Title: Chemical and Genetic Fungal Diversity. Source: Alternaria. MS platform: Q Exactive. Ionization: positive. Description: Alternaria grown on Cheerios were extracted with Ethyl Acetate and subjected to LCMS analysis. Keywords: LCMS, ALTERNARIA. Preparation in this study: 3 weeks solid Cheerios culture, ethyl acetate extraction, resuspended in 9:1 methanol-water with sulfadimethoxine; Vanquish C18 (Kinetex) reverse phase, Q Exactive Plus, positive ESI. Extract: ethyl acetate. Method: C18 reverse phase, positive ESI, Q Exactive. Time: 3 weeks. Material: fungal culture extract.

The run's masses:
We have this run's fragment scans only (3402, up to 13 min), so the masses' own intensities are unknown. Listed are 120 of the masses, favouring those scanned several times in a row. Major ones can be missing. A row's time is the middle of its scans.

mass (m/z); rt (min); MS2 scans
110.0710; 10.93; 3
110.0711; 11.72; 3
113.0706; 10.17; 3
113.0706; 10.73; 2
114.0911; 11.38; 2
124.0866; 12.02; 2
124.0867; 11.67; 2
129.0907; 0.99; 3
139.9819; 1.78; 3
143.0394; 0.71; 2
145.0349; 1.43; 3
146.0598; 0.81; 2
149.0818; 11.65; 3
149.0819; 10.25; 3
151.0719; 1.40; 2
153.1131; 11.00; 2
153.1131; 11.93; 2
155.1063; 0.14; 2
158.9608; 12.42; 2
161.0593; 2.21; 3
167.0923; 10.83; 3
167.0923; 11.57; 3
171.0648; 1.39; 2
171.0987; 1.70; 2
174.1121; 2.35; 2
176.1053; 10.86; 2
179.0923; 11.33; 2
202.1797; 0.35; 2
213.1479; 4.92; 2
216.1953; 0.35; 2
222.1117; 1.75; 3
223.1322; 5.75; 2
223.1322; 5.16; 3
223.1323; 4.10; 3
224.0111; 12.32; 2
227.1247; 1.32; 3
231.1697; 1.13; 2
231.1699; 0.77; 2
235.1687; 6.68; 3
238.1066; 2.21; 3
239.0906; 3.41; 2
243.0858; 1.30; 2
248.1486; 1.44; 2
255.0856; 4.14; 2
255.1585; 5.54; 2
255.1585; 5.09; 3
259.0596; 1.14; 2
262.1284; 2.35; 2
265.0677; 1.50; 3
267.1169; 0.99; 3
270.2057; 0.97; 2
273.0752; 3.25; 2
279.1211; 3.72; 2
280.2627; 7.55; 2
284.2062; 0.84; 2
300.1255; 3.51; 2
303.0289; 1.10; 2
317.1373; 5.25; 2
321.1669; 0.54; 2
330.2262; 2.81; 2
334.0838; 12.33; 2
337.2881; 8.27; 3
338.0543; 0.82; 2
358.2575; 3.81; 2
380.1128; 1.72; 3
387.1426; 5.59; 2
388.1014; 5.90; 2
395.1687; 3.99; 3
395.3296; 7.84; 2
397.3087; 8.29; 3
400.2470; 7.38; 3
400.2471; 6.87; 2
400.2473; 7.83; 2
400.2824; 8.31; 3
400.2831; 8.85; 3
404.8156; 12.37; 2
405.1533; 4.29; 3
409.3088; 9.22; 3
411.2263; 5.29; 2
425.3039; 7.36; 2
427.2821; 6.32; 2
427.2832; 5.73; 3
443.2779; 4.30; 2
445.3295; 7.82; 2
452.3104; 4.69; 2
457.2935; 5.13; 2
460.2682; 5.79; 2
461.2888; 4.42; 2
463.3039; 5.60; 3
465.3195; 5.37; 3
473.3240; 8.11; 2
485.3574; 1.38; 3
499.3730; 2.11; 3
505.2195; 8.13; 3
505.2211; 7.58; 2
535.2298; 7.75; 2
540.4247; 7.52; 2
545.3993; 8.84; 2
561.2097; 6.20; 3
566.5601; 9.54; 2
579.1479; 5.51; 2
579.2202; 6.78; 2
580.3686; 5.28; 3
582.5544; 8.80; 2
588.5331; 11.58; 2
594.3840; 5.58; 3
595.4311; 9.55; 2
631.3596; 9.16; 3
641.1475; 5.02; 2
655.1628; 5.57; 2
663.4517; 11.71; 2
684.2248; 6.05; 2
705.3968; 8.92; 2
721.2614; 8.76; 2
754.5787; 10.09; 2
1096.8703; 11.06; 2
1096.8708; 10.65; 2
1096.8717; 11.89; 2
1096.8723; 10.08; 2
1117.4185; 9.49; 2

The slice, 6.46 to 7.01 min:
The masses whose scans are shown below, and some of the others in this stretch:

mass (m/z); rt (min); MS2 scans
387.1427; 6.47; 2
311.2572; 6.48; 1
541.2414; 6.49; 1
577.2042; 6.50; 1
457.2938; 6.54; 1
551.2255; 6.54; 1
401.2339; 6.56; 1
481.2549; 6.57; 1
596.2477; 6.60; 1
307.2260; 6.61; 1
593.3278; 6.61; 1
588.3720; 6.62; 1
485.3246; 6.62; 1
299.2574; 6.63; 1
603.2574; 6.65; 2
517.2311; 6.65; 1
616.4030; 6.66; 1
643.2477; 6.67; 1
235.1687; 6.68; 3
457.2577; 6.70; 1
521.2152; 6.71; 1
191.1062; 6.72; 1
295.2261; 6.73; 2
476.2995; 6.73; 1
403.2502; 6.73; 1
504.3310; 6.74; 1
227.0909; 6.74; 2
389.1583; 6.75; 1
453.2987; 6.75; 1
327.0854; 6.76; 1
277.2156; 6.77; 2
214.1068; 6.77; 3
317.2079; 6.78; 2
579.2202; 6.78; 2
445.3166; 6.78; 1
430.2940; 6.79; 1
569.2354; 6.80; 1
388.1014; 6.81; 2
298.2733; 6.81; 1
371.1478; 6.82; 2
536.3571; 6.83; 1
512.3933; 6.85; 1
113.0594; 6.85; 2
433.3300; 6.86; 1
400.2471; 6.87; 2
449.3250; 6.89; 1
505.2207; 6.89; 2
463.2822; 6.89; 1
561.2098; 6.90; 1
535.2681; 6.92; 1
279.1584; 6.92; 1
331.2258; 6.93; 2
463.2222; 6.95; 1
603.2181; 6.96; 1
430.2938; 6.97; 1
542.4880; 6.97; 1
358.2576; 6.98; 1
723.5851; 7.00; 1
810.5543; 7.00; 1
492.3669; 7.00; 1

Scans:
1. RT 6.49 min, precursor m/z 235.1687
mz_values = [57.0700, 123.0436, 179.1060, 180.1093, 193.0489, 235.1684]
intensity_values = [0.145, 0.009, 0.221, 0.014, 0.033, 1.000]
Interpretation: [M+H]+ of C15H22O2, probably 3,5-Ditert-butyl-4-hydroxybenzaldehyde, CC(C)(C)c1cc(C=O)cc(C(C)(C)C)c1O.
Assigned peaks: 235.1684: C15H23O2+ (precursor) | 179.1060: C11H15O2+ loss of C4H8 | 123.0436: C7H7O2+ | 57.0700: C4H9+
Structure candidates for C15H22O2 [M+H]+, most likely first: 3,5-Ditert-butyl-4-hydroxybenzaldehyde, CC(C)(C)c1cc(C=O)cc(C(C)(C)C)c1O: 88% | 3,5-Di-tert-butylsalicylaldehyde, CC(C)(C)c1cc(C=O)c(O)c(C(C)(C)C)c1: 6% | something else: 6%

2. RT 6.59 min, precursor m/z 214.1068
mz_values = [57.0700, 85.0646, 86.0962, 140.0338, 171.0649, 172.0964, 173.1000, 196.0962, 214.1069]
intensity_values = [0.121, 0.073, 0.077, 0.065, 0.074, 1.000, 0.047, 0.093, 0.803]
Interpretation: Ion formula C10H16NO4+; adduct and structure open.
Assigned peaks: 214.1069: C10H16NO4+ (precursor) | 196.0962: C10H14NO3+ loss of H2O | 172.0964: C8H14NO3+ loss of C2H2O | 171.0649: C8H11O4+ loss of C2H5N | 140.0338: C6H6NO3+ loss of C4H10O | 86.0962: C5H12N+ | 85.0646: C5H9O+ | 57.0700: C4H9+

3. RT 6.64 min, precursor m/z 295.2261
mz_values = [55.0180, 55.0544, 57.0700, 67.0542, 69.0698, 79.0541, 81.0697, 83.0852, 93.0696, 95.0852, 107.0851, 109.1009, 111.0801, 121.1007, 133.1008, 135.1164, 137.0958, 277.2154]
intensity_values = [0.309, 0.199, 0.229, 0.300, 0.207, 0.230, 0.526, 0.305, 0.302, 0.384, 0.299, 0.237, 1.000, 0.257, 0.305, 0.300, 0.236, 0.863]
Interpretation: Ion formula C18H31O3+; adduct and structure open.
Assigned peaks: 277.2154: C18H29O2+ loss of H2O | 137.0958: C9H13O+ | 135.1164: C10H15+ | 133.1008: C10H13+ | 121.1007: C9H13+ | 111.0801: C7H11O+ | 109.1009: C8H13+ | 107.0851: C8H11+ | 95.0852: C7H11+ | 93.0696: C7H9+ | 83.0852: C6H11+ | 81.0697: C6H9+ | 79.0541: C6H7+ | 69.0698: C5H9+ | 67.0542: C5H7+ | 57.0700: C4H9+ | 55.0544: C4H7+ | 55.0180: C3H3O+

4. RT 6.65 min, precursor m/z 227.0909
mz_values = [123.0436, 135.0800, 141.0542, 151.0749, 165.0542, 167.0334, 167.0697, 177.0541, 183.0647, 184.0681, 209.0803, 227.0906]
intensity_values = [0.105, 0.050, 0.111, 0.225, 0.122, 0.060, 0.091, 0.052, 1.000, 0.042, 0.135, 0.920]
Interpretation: Ion C11H15O5+, likely [M+H]+ of C11H14O5; structure open.
Assigned peaks: 227.0906: C11H15O5+ (precursor) | 209.0803: C11H13O4+ loss of H2O | 183.0647: C9H11O4+ loss of C2H4O | 177.0541: C10H9O3+ | 167.0697: C9H11O3+ loss of C2H4O2 | 167.0334: C8H7O4+ loss of C3H8O | 165.0542: C9H9O3+ loss of C2H6O2 | 151.0749: C9H11O2+ loss of C2H4O3 | 141.0542: C7H9O3+ loss of C4H6O2 | 135.0800: C9H11O+ loss of C2H4O4 | 123.0436: C7H7O2+
Structure candidates for C11H14O5 [M+H]+, most likely first: pyrenocine B, COc1cc(=O)oc(C)c1C(=O)CC(C)O: 21% | Isochlamydosporol, COc1cc(=O)oc2c1C(O)OC(C)C2C: 9% | something else: 70%

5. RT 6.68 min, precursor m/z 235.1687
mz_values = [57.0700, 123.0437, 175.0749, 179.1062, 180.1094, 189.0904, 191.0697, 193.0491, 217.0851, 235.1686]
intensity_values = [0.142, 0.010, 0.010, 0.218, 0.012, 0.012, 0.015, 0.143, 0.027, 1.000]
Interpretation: Ion C15H23O2+, likely [M+H]+ of C15H22O2; structure open. A better scan would help confirm this.
Assigned peaks: 235.1686: C15H23O2+ (precursor) | 179.1062: C11H15O2+ loss of C4H8 | 123.0437: C7H7O2+ | 57.0700: C4H9+
Structure candidates for C15H22O2 [M+H]+, most likely first: 3,5-Ditert-butyl-4-hydroxybenzaldehyde, CC(C)(C)c1cc(C=O)cc(C(C)(C)C)c1O: 35% | 3,5-Di-tert-butylsalicylaldehyde, CC(C)(C)c1cc(C=O)c(O)c(C(C)(C)C)c1: 17% | 3,5-Di-tert-butylbenzoic acid, CC(C)(C)c1cc(C(=O)O)cc(C(C)(C)C)c1: 4% | something else: 44%

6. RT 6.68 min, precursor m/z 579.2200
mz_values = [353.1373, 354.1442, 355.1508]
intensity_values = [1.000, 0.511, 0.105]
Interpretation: Candidate ion formulas, none certain: C32H35O10+ 0.56. Top candidate: [M+H]+ of C32H34O10.

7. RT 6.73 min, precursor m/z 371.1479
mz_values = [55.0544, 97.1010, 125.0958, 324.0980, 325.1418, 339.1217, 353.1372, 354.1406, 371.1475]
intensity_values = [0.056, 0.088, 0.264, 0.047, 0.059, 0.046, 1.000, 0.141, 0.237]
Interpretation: Ion formula C21H23O6+; adduct and structure open.
Assigned peaks: 371.1475: C21H23O6+ (precursor) | 353.1372: C21H21O5+ loss of H2O | 339.1217: C20H19O5+ loss of CH4O | 325.1418: C20H21O4+ loss of CH2O2 | 125.0958: C8H13O+ | 97.1010: C7H13+ | 55.0544: C4H7+

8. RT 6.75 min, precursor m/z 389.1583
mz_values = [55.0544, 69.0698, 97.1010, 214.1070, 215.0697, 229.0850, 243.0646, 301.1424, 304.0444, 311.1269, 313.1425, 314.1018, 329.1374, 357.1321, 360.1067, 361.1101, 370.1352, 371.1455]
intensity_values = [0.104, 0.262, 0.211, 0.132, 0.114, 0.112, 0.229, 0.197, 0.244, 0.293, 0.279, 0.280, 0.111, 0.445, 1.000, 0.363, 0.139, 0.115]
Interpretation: Ion C21H25O7+, likely [M+H]+ of C21H24O7; structure open.
Assigned peaks: 357.1321: C20H21O6+ loss of CH4O | 329.1374: C19H21O5+ loss of C2H4O2 | 313.1425: C19H21O4+ loss of C2H4O3 | 311.1269: C19H19O4+ loss of C2H6O3 | 301.1424: C18H21O4+ loss of C3H4O3 | 243.0646: C14H11O4+ | 229.0850: C14H13O3+ | 215.0697: C13H11O3+ | 97.1010: C7H13+ | 69.0698: C5H9+ | 55.0544: C4H7+
Structure candidates for C21H24O7 [M+H]+, most likely first: 11,12-Epoxypukalide, C=C(C)C1CCC23OC2C(CC2(C)OC2c2cc(C(=O)OC)c(o2)C1)OC3=O: 5% | C=C(C)C1CC2=C(C(=O)OC)C3OC(C)(CC3=O)CC3C=C(C(=O)O3)C(C1)O2: 5% | pambanolide A, C=C(C)C1CC=C2C(=O)OC3CC4(C)OC5=C(C(=O)OC)C(O)(C1)OC5C4C23: 5% | something else: 85%

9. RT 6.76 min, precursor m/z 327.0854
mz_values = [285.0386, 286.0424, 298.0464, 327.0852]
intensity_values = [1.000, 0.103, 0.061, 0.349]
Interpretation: Ion C18H15O6+, likely [M+H]+ of C18H14O6; structure open.
Assigned peaks: 327.0852: C18H15O6+ (precursor) | 285.0386: C15H9O6+ loss of C3H6

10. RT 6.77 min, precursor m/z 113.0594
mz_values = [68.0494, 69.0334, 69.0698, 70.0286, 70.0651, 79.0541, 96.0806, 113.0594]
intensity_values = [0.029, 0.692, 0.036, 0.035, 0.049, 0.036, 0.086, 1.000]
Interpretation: Ion formula C6H9O2+; adduct and structure open. May be an in-source fragment.
Assigned peaks: 113.0594: C6H9O2+ (precursor) | 69.0698: C5H9+ loss of CO2 | 69.0334: C4H5O+ loss of C2H4O

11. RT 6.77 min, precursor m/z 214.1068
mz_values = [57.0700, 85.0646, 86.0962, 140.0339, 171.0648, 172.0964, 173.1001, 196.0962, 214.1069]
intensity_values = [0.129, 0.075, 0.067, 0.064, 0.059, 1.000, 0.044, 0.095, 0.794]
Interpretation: Ion formula C10H16NO4+; adduct and structure open.
Assigned peaks: 214.1069: C10H16NO4+ (precursor) | 196.0962: C10H14NO3+ loss of H2O | 172.0964: C8H14NO3+ loss of C2H2O | 171.0648: C8H11O4+ loss of C2H5N | 140.0339: C6H6NO3+ loss of C4H10O | 86.0962: C5H12N+ | 85.0646: C5H9O+ | 57.0700: C4H9+

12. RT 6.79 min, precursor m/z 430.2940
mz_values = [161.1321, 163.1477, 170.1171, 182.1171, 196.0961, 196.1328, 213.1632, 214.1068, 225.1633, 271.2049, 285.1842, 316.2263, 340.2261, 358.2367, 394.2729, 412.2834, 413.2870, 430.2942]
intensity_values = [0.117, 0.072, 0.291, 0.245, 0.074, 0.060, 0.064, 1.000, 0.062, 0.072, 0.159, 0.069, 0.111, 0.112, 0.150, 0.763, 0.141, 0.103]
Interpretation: C26H39NO4, [M+H]+, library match (level 2). SMILES CCC(C)c1c(O)c(C(=O)C2C3C(C)CC(C)CC3C=CC2C2(C)OC2C)c(O)n1C.
Assigned peaks: 430.2942: C26H40NO4+ (precursor) | 412.2834: C26H38NO3+ loss of H2O | 394.2729: C26H36NO2+ loss of 2 H2O | 358.2367: C22H32NO3+ loss of C4H8O | 340.2261: C22H30NO2+ loss of C4H10O2 | 316.2263: C20H30NO2+ | 285.1842: C19H25O2+ | 225.1633: C17H21+ | 214.1068: C10H16NO4+ | 213.1632: C16H21+ | 196.1328: C11H18NO2+ | 196.0961: C10H14NO3+ | 182.1171: C10H16NO2+ | 170.1171: C9H16NO2+ | 163.1477: C12H19+ | 161.1321: C12H17+

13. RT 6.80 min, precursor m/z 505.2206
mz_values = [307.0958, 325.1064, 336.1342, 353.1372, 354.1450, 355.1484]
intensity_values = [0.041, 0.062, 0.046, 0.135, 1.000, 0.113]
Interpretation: Ion formula probably C30H33O7+.
Assigned peaks: 354.1450: C21H22O5+• | 353.1372: C21H21O5+ | 325.1064: C19H17O5+ | 307.0958: C19H15O4+

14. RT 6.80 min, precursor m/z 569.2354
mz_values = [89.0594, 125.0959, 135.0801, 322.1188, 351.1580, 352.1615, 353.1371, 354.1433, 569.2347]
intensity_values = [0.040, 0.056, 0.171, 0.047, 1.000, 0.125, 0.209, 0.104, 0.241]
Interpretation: Candidate ion formulas, none certain: C30H34N4NaO6+ 0.11. Small ions: 135.0801 C9H11O+, 125.0959 C8H13O+.

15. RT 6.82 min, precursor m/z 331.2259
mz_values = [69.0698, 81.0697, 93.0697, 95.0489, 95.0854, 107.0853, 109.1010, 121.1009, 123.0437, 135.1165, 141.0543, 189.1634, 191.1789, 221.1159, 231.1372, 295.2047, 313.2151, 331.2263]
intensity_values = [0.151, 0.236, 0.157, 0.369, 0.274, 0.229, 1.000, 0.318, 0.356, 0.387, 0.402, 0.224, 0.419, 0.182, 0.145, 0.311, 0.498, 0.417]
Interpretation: Ion formula C21H31O3+; adduct and structure open. Likely class: Prenol lipids.
Assigned peaks: 331.2263: C21H31O3+ (precursor) | 313.2151: C21H29O2+ loss of H2O | 295.2047: C21H27O+ loss of 2 H2O | 231.1372: C15H19O2+ | 221.1159: C13H17O3+ | 191.1789: C14H23+ | 189.1634: C14H21+ | 141.0543: C7H9O3+ | 135.1165: C10H15+ | 123.0437: C7H7O2+ | 121.1009: C9H13+ | 109.1010: C8H13+ | 107.0853: C8H11+ | 95.0854: C7H11+ | 95.0489: C6H7O+ | 93.0697: C7H9+ | 81.0697: C6H9+ | 69.0698: C5H9+

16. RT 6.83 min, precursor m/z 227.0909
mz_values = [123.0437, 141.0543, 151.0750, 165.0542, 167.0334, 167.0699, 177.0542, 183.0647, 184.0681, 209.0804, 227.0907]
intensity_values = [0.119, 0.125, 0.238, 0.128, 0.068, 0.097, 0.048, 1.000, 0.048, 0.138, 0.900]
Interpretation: Ion C11H15O5+, likely [M+H]+ of C11H14O5; structure open.
Assigned peaks: 227.0907: C11H15O5+ (precursor) | 209.0804: C11H13O4+ loss of H2O | 183.0647: C9H11O4+ loss of C2H4O | 177.0542: C10H9O3+ | 167.0699: C9H11O3+ loss of C2H4O2 | 167.0334: C8H7O4+ loss of C3H8O | 165.0542: C9H9O3+ loss of C2H6O2 | 151.0750: C9H11O2+ loss of C2H4O3 | 141.0543: C7H9O3+ loss of C4H6O2 | 123.0437: C7H7O2+
Structure candidates for C11H14O5 [M+H]+, most likely first: pyrenocine B, COc1cc(=O)oc(C)c1C(=O)CC(C)O: 21% | Isochlamydosporol, COc1cc(=O)oc2c1C(O)OC(C)C2C: 9% | something else: 70%

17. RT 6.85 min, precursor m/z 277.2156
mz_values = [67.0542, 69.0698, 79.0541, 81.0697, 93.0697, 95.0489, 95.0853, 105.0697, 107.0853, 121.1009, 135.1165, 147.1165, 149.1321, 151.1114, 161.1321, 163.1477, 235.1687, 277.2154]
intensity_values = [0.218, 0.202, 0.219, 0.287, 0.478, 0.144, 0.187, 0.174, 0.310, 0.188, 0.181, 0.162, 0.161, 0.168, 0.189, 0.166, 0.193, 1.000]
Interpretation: Ion formula C18H29O2+; adduct and structure open.
Assigned peaks: 277.2154: C18H29O2+ (precursor) | 235.1687: C15H23O2+ loss of C3H6 | 163.1477: C12H19+ | 161.1321: C12H17+ | 151.1114: C10H15O+ | 149.1321: C11H17+ | 147.1165: C11H15+ | 135.1165: C10H15+ | 121.1009: C9H13+ | 107.0853: C8H11+ | 105.0697: C8H9+ | 95.0853: C7H11+ | 95.0489: C6H7O+ | 93.0697: C7H9+ | 81.0697: C6H9+ | 79.0541: C6H7+ | 69.0698: C5H9+ | 67.0542: C5H7+

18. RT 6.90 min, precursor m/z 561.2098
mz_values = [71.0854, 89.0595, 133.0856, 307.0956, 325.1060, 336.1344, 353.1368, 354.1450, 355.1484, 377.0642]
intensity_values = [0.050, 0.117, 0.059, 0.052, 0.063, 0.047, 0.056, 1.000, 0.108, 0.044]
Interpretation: Small ions: 133.0856 C6H13O3+, 89.0595 C4H9O2+, 71.0854 C5H11+.

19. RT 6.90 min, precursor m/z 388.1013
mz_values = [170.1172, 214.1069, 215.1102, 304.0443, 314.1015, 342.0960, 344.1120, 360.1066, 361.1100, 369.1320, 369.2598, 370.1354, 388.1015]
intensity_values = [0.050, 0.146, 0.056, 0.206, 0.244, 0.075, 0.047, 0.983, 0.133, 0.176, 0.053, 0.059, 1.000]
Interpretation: Candidate ion formulas, none certain: C19H18NO8+ 0.87. Under C19H18NO8+: peaks explained: 360.1066 C18H18NO7+, 344.1120 C18H18NO6+, 342.0960 C18H16NO6+, 314.1015 C17H16NO5+, 304.0443 C14H10NO7+. Precursor loses CO to 360.1066, C2H2O3 to 314.1015.

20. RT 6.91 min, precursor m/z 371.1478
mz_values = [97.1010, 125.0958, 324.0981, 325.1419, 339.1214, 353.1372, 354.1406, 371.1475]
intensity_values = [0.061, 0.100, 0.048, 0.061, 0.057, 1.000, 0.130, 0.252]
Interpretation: Ion formula C21H23O6+; adduct and structure open.
Assigned peaks: 371.1475: C21H23O6+ (precursor) | 353.1372: C21H21O5+ loss of H2O | 339.1214: C20H19O5+ loss of CH4O | 325.1419: C20H21O4+ loss of CH2O2 | 125.0958: C8H13O+ | 97.1010: C7H13+

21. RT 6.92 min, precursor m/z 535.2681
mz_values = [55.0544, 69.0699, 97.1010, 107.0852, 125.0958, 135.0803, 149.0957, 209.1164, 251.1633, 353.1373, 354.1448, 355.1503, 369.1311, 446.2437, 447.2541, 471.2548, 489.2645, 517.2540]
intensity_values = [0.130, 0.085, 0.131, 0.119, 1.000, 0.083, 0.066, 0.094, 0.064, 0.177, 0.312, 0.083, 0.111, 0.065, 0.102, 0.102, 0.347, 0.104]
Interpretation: Ion formula probably C32H39O7+.
Assigned peaks: 369.1311: C21H21O6+ | 354.1448: C21H22O5+• | 353.1373: C21H21O5+ | 251.1633: C15H23O3+ | 209.1164: C12H17O3+ | 149.0957: C10H13O+ | 135.0803: C9H11O+ | 125.0958: C8H13O+ | 107.0852: C8H11+ | 97.1010: C7H13+ | 69.0699: C5H9+ | 55.0544: C4H7+

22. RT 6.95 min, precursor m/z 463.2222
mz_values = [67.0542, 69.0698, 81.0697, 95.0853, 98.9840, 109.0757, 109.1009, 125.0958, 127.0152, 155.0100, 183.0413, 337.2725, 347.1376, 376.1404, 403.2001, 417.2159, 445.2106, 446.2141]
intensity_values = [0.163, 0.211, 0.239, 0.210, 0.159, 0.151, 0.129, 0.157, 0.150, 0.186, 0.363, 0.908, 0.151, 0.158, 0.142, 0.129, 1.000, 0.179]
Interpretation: Precursor loses H2O to 445.2106, CH2O2 to 417.2159, C2H4O2 to 403.2001. Small ions: 125.0958 C8H13O+, 109.1009 C8H13+, 109.0757 C6H9N2+, 95.0853 C7H11+, 81.0697 C6H9+, 69.0698 C5H9+, 67.0542 C5H7+.

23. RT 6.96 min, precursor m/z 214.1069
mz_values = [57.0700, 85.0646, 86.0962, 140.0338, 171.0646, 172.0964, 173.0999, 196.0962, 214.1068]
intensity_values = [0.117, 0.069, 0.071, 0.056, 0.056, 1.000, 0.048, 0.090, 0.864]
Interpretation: Ion formula C10H16NO4+; adduct and structure open.
Assigned peaks: 214.1068: C10H16NO4+ (precursor) | 196.0962: C10H14NO3+ loss of H2O | 172.0964: C8H14NO3+ loss of C2H2O | 171.0646: C8H11O4+ loss of C2H5N | 140.0338: C6H6NO3+ loss of C4H10O | 86.0962: C5H12N+ | 85.0646: C5H9O+ | 57.0700: C4H9+

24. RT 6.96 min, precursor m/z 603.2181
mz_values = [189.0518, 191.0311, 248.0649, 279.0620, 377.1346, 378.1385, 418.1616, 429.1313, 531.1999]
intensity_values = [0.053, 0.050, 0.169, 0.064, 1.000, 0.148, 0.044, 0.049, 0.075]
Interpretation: Ion formula probably C32H36NaO10+. Another ion of the same compound would help confirm this.
Assigned peaks: 531.1999: C31H31O8+ | 377.1346: C21H22NaO5+ | 279.0620: C15H12NaO4+ | 248.0649: C11H13NaO5+• | 191.0311: C8H8NaO4+ | 189.0518: C9H10NaO3+

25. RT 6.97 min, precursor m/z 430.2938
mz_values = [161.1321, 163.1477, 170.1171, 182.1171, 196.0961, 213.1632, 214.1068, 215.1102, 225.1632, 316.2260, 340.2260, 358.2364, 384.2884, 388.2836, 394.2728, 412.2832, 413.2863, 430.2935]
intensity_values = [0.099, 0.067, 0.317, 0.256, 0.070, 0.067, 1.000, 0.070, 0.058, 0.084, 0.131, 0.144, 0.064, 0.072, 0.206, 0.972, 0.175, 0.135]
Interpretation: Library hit: C1(C(=O)c2c(O)c(C(C)CC)n(C)c2O)C2C(C)CC(C)CC2C=CC1C1(C)OC1C; C26H39NO4; [M+H]+.
Assigned peaks: 430.2935: C26H40NO4+ (precursor) | 412.2832: C26H38NO3+ loss of H2O | 394.2728: C26H36NO2+ loss of 2 H2O | 388.2836: C24H38NO3+ loss of C2H2O | 384.2884: C25H38NO2+ loss of CH2O2 | 358.2364: C22H32NO3+ loss of C4H8O | 340.2260: C22H30NO2+ loss of C4H10O2 | 316.2260: C20H30NO2+ | 225.1632: C17H21+ | 214.1068: C10H16NO4+ | 213.1632: C16H21+ | 196.0961: C10H14NO3+ | 182.1171: C10H16NO2+ | 170.1171: C9H16NO2+ | 163.1477: C12H19+ | 161.1321: C12H17+

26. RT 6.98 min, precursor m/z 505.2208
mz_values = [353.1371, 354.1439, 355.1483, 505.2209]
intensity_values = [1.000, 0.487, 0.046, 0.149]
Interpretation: Ion formula probably C30H33O7+.
Assigned peaks: 505.2209: C30H33O7+ (precursor) | 354.1439: C21H22O5+• | 353.1371: C21H21O5+

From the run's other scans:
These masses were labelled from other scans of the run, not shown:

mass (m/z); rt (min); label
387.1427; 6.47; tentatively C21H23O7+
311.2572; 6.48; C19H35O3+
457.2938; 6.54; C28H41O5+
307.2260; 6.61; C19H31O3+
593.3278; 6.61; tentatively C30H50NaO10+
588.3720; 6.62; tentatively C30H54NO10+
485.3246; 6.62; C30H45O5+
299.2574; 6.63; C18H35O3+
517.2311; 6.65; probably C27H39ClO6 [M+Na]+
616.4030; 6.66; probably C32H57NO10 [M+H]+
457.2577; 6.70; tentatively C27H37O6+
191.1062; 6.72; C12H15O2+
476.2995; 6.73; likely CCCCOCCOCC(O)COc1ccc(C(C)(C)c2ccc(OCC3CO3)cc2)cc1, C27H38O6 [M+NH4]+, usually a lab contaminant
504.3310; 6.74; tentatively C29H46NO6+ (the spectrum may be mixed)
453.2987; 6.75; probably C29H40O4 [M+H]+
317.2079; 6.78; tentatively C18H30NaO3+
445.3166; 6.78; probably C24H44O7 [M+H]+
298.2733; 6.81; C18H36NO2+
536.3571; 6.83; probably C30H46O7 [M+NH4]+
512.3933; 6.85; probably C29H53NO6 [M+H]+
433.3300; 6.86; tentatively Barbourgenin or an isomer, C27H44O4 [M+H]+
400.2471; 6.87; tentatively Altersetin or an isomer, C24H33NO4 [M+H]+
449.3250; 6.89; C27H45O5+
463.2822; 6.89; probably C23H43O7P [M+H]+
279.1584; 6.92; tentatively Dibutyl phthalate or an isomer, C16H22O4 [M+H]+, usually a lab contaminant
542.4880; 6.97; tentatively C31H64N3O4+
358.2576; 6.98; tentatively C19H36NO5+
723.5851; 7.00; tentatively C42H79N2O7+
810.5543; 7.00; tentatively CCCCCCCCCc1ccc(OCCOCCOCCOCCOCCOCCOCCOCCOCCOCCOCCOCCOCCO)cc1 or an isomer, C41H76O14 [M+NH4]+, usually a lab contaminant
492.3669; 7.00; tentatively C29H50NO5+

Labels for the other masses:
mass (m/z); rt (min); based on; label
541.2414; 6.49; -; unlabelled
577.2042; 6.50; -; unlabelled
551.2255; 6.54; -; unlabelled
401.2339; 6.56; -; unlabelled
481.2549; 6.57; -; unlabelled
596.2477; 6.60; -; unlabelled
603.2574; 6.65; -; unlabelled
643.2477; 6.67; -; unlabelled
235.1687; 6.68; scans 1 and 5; likely 3,5-Ditert-butyl-4-hydroxybenzaldehyde, C15H22O2 [M+H]+, usually a lab contaminant
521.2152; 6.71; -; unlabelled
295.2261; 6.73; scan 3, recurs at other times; C18H31O3+ (perhaps background, or a peak's tail)
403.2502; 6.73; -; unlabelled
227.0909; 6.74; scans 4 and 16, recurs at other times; probably C11H14O5 [M+H]+ (perhaps background, or a peak's tail)
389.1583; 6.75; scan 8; probably C21H24O7 [M+H]+
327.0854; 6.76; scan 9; probably C18H14O6 [M+H]+
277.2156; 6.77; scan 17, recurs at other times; C18H29O2+ (perhaps background, or a peak's tail)
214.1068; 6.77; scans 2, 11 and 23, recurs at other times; C10H16NO4+ (perhaps background, or a peak's tail)
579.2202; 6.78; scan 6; unlabelled
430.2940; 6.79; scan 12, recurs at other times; putatively CCC(C)c1c(O)c(C(=O)C2C3C(C)CC(C)CC3C=CC2C2(C)OC2C)c(O)n1C, C26H39NO4 [M+H]+ (perhaps background, or a peak's tail)
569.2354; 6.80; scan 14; unlabelled
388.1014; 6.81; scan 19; unlabelled
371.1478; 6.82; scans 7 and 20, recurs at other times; C21H23O6+ (perhaps background, or a peak's tail)
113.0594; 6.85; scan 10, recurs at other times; C6H9O2+ (perhaps background, or a peak's tail)
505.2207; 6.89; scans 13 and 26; tentatively C30H33O7+
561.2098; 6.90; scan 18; unlabelled
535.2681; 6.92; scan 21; tentatively C32H39O7+
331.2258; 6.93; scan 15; C21H31O3+
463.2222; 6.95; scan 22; unlabelled
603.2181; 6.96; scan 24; tentatively C32H36NaO10+
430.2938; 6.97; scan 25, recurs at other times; putatively CCC(C)c1c(O)c(C(=O)C2C3C(C)CC(C)CC3C=CC2C2(C)OC2C)c(O)n1C, C26H39NO4 [M+H]+ (perhaps background, or a peak's tail)